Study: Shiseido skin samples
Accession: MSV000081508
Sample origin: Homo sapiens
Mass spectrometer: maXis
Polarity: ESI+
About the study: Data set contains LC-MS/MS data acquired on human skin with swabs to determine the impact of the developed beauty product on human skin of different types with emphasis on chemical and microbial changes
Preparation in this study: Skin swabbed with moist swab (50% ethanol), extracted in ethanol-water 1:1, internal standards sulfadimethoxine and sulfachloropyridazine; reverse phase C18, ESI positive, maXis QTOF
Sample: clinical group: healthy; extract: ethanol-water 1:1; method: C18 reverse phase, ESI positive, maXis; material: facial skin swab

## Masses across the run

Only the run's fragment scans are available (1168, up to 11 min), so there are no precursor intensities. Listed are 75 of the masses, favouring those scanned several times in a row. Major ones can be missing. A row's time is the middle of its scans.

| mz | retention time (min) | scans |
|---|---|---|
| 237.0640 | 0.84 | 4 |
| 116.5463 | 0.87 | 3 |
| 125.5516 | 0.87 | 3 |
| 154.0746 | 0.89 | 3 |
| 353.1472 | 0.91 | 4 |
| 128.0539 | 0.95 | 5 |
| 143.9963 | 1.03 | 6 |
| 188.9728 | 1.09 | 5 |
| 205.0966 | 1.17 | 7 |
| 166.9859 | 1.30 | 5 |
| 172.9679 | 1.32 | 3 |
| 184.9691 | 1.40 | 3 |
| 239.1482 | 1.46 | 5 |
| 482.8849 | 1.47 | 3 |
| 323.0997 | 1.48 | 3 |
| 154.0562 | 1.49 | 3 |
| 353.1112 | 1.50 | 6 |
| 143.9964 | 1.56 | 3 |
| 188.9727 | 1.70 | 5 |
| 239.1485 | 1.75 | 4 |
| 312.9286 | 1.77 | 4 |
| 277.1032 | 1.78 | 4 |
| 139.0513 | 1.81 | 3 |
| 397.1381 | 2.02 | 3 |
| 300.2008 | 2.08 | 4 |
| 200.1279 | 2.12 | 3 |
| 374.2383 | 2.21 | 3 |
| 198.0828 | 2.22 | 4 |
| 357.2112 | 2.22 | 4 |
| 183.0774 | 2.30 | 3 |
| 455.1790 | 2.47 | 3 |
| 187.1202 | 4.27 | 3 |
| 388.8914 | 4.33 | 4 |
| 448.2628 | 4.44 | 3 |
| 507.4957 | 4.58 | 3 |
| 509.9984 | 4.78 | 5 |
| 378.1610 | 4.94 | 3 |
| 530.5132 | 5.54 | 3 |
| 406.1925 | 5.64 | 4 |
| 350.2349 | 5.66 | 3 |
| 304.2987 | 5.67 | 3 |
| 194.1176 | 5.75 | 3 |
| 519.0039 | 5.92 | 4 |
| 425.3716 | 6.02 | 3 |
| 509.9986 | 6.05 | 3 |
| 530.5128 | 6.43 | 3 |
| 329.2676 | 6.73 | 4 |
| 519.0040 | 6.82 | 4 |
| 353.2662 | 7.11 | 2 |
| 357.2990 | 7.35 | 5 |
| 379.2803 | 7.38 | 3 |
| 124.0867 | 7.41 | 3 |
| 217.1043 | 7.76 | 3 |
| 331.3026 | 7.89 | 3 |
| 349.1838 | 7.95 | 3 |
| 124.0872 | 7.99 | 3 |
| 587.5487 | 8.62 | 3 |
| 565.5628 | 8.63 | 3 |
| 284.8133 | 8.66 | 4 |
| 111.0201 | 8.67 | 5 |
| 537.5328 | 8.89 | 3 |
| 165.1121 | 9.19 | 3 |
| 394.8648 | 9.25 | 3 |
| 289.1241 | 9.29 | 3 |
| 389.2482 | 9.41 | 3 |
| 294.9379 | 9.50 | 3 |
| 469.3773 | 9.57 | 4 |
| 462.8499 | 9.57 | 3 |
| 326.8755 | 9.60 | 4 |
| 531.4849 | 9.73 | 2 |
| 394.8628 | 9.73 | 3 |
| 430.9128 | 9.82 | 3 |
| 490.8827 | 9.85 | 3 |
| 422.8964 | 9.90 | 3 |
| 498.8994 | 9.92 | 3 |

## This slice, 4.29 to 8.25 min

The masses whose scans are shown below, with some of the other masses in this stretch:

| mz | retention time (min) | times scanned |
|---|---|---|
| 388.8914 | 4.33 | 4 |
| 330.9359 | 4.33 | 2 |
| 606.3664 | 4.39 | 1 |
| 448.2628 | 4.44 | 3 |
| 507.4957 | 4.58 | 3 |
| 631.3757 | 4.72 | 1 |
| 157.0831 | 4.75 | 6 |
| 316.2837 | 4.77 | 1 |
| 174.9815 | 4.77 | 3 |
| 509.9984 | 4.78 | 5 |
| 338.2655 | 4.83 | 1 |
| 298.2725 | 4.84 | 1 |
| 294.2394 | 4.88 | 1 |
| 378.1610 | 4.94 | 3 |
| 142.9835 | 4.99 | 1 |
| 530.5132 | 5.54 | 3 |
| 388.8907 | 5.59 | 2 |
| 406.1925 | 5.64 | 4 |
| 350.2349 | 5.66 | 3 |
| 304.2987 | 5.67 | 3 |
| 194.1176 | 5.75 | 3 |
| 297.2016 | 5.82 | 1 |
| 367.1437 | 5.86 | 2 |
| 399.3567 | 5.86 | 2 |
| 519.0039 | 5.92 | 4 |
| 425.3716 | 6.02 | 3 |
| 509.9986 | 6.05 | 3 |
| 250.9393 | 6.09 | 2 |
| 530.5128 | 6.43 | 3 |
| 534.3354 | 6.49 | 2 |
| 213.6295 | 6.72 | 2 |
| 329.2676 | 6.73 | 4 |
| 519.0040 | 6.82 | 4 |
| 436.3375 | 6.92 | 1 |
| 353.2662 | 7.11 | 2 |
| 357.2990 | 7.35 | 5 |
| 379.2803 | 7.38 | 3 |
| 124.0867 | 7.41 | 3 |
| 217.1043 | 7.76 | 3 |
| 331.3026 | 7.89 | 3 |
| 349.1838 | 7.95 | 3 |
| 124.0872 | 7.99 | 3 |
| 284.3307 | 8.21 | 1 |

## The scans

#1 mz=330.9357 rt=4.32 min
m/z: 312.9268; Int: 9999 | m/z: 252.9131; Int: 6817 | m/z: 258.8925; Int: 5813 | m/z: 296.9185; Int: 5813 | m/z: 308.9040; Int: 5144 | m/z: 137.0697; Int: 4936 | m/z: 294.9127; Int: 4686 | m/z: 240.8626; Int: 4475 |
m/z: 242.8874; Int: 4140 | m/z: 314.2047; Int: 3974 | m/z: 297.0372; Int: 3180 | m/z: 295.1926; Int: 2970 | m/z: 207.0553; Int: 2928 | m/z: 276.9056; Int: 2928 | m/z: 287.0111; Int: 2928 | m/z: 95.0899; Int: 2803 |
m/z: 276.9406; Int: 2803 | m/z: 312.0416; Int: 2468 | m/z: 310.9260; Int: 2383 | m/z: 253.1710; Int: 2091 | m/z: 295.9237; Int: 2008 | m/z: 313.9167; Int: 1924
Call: Losses from the precursor: H2O to 312.9268, 2 H2O to 294.9127, 3 H2O to 276.9056. Formula: undetermined. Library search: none.

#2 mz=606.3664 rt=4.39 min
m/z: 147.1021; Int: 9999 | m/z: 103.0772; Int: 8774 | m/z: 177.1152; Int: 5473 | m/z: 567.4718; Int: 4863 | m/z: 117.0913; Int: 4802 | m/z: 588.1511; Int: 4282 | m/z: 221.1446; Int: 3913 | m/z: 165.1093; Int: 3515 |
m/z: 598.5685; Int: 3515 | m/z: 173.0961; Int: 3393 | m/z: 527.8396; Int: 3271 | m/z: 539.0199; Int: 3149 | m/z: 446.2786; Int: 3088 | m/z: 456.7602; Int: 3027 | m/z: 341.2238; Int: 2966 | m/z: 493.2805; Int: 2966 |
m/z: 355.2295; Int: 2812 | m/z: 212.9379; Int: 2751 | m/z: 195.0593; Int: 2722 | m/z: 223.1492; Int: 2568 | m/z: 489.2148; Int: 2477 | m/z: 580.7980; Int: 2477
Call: Tentative composition C26H56NO14+. The call may need more than this one scan.

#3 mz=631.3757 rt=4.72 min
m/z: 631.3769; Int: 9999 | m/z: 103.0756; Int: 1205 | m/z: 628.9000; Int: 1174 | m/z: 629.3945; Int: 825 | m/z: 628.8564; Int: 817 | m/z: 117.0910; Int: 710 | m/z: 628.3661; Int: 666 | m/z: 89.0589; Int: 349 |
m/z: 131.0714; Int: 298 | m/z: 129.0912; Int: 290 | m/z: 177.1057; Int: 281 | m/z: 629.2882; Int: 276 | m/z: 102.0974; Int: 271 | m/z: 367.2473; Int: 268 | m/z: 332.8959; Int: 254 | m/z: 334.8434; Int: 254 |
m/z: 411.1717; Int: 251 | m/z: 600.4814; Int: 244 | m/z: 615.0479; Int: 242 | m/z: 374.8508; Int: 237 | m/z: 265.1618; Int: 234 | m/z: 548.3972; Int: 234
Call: Fragments with one fitting formula: 89.0589 C4H9O2+. Possible markers: 89.0589 (polyethylene glycol unit). Formula: undetermined. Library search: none.

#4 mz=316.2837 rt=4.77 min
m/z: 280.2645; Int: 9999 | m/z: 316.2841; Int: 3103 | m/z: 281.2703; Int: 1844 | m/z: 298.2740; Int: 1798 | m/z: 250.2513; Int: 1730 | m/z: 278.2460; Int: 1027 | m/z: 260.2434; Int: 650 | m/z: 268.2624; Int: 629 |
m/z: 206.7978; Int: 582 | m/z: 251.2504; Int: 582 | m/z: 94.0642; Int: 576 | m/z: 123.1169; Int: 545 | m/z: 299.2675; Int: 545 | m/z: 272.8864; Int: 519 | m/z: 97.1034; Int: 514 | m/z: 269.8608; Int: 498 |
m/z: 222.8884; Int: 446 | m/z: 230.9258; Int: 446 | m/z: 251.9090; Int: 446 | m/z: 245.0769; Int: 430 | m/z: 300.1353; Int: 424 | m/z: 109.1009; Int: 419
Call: Losses from the precursor: H2O to 298.2740, 2 H2O to 280.2645. Tentative composition C18H38NO3+. (p = 0.85)

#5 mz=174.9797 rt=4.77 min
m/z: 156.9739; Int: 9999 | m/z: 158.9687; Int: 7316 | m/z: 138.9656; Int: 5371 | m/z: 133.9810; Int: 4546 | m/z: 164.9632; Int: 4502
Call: Reads as inorganic or metal-containing ion. (p = 0.80)

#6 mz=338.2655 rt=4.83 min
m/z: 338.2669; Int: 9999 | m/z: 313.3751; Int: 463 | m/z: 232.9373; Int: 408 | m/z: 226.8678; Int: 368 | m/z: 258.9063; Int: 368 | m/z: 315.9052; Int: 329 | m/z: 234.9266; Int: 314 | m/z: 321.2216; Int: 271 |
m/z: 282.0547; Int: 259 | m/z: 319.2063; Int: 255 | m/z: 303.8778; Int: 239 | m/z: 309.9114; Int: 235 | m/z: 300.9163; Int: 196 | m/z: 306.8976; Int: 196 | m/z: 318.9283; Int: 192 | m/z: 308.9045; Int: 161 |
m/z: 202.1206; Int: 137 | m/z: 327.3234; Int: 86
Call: Tentative composition C18H37NNaO3+. Another ion of the same compound would help confirm this.

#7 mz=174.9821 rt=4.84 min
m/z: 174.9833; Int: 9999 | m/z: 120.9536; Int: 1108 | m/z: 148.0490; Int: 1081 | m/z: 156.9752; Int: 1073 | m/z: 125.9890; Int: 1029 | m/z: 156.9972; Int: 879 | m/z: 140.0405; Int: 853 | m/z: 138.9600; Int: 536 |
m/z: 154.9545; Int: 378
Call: Reads as inorganic or metal-containing ion. A better scan would help confirm this. (p = 0.72)

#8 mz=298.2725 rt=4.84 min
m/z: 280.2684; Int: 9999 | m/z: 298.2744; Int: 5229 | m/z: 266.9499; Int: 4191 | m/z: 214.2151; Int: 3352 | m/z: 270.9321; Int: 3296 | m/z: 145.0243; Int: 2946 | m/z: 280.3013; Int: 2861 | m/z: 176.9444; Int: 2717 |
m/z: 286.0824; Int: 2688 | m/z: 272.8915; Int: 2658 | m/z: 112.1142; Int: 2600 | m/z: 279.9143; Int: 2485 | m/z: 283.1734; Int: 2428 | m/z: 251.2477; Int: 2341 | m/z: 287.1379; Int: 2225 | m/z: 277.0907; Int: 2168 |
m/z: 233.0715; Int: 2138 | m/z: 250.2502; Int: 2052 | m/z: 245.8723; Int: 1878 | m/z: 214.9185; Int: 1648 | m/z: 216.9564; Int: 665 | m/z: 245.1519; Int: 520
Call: Ion formula C18H36NO2+; adduct and structure open. A better scan would help confirm this. Some main peaks are unassigned, so the spectrum may be mixed.

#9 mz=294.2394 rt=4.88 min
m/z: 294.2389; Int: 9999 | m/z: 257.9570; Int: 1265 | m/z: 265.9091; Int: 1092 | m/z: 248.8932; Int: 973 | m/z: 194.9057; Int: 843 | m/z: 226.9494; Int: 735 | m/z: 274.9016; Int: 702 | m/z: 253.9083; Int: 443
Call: Tentative composition C16H33NNaO2+. Another ion of the same compound would help confirm this.

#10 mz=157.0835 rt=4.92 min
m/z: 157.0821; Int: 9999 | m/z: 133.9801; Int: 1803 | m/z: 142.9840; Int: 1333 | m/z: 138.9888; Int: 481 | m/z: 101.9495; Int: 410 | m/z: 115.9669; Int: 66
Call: Reads as inorganic or metal-containing ion. A better scan would help confirm this. (p = 0.78)

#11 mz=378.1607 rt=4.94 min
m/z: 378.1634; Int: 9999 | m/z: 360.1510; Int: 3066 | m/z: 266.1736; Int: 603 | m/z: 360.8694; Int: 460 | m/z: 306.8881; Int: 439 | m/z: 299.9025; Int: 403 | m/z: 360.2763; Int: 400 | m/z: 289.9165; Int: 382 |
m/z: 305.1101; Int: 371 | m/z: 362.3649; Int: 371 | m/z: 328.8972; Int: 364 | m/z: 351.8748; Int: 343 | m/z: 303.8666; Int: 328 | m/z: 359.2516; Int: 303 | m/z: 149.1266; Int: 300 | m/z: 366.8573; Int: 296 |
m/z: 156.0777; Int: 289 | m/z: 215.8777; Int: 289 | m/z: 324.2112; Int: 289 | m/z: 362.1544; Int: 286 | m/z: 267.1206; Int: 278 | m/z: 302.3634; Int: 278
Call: Losses from the precursor: H2O to 360.1510. Tentative composition C21H26ClFNO2+. A better scan would help confirm this.

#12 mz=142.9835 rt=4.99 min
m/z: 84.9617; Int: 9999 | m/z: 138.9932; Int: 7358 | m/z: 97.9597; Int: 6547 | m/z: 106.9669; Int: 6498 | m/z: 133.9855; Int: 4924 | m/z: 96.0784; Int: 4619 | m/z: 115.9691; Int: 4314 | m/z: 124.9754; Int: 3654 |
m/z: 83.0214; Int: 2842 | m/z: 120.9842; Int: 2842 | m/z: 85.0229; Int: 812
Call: Tentative composition C2H7O3S2+. Some main peaks are unassigned, so the spectrum may be mixed.

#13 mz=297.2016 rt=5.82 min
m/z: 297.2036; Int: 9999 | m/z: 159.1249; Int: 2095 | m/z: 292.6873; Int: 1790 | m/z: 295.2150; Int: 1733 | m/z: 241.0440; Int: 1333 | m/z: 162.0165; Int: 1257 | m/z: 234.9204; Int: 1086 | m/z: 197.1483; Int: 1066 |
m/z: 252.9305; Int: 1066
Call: Ion formula C15H30NaO4+; adduct and structure open. Another ion of the same compound would help confirm this.

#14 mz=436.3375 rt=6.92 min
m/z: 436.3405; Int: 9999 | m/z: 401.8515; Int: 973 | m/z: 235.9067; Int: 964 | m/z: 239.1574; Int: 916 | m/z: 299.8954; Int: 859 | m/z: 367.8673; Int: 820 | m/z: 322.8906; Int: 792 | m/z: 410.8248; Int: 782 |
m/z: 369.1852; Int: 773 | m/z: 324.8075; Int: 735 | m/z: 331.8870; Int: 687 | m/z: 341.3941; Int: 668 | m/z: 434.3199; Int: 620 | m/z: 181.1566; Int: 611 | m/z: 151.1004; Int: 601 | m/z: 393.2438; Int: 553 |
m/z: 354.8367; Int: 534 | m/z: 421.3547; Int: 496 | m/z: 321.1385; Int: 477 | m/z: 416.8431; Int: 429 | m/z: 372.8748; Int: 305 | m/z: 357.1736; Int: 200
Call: Ion formula C24H47NNaO4+; adduct and structure open. Another ion of the same compound would help confirm this.

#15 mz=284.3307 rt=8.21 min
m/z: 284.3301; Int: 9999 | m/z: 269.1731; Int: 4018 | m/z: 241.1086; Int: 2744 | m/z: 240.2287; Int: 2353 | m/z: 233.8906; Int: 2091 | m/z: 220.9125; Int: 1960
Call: Tentative composition C19H42N+. Some main peaks are unassigned, so the spectrum may be mixed.

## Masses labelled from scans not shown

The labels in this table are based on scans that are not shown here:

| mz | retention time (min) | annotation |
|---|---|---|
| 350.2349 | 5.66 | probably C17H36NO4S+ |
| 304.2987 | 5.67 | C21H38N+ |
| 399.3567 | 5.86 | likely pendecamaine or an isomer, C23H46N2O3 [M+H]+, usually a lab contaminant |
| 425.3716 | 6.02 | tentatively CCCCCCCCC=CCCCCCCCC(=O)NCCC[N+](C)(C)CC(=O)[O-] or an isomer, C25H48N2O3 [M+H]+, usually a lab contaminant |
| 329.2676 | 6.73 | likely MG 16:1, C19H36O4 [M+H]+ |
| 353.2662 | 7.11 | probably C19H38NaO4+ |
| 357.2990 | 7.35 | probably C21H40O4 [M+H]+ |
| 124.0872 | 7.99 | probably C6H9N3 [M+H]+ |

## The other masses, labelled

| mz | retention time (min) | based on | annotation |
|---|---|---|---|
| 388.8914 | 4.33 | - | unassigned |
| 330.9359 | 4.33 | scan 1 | unassigned |
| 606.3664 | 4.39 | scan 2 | tentatively C26H56NO14+ |
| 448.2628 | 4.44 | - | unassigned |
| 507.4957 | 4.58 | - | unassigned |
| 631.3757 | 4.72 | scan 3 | unassigned |
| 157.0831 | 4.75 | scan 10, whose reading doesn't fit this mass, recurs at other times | unassigned (perhaps background, or a peak's tail) |
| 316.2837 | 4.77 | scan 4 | tentatively C18H38NO3+ |
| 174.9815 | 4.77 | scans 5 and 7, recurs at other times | probably an inorganic or metal-containing ion (perhaps background, or a peak's tail) |
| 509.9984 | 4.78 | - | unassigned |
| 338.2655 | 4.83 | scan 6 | tentatively C18H37NNaO3+ |
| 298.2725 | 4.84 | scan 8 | probably C18H36NO2+ (the spectrum may be mixed) |
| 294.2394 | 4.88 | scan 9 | tentatively C16H33NNaO2+ |
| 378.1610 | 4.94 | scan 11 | tentatively C21H26ClFNO2+ |
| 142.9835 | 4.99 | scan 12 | tentatively C2H7O3S2+ (the spectrum may be mixed) |
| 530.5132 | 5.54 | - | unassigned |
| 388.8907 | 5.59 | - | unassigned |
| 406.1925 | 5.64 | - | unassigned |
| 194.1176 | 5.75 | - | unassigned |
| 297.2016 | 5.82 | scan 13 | probably C15H30NaO4+ |
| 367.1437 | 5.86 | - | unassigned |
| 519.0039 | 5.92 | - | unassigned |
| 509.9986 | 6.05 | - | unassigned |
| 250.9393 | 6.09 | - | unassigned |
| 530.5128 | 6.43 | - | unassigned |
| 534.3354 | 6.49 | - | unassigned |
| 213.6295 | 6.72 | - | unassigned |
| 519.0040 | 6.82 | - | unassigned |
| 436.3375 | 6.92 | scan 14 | probably C24H47NNaO4+ |
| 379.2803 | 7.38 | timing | probably [M+Na]+ of the molecule that gives 357.2990 (C21H40O4) |
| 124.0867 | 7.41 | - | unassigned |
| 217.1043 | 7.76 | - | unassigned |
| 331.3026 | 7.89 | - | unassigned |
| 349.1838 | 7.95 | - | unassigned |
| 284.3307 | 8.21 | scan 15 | tentatively C19H42N+ (the spectrum may be mixed) |

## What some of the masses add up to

- At 7.35 min, 2 masses probably come from one molecule, C21H40O4: 357.2990 [M+H]+ and 379.2803 [M+Na]+.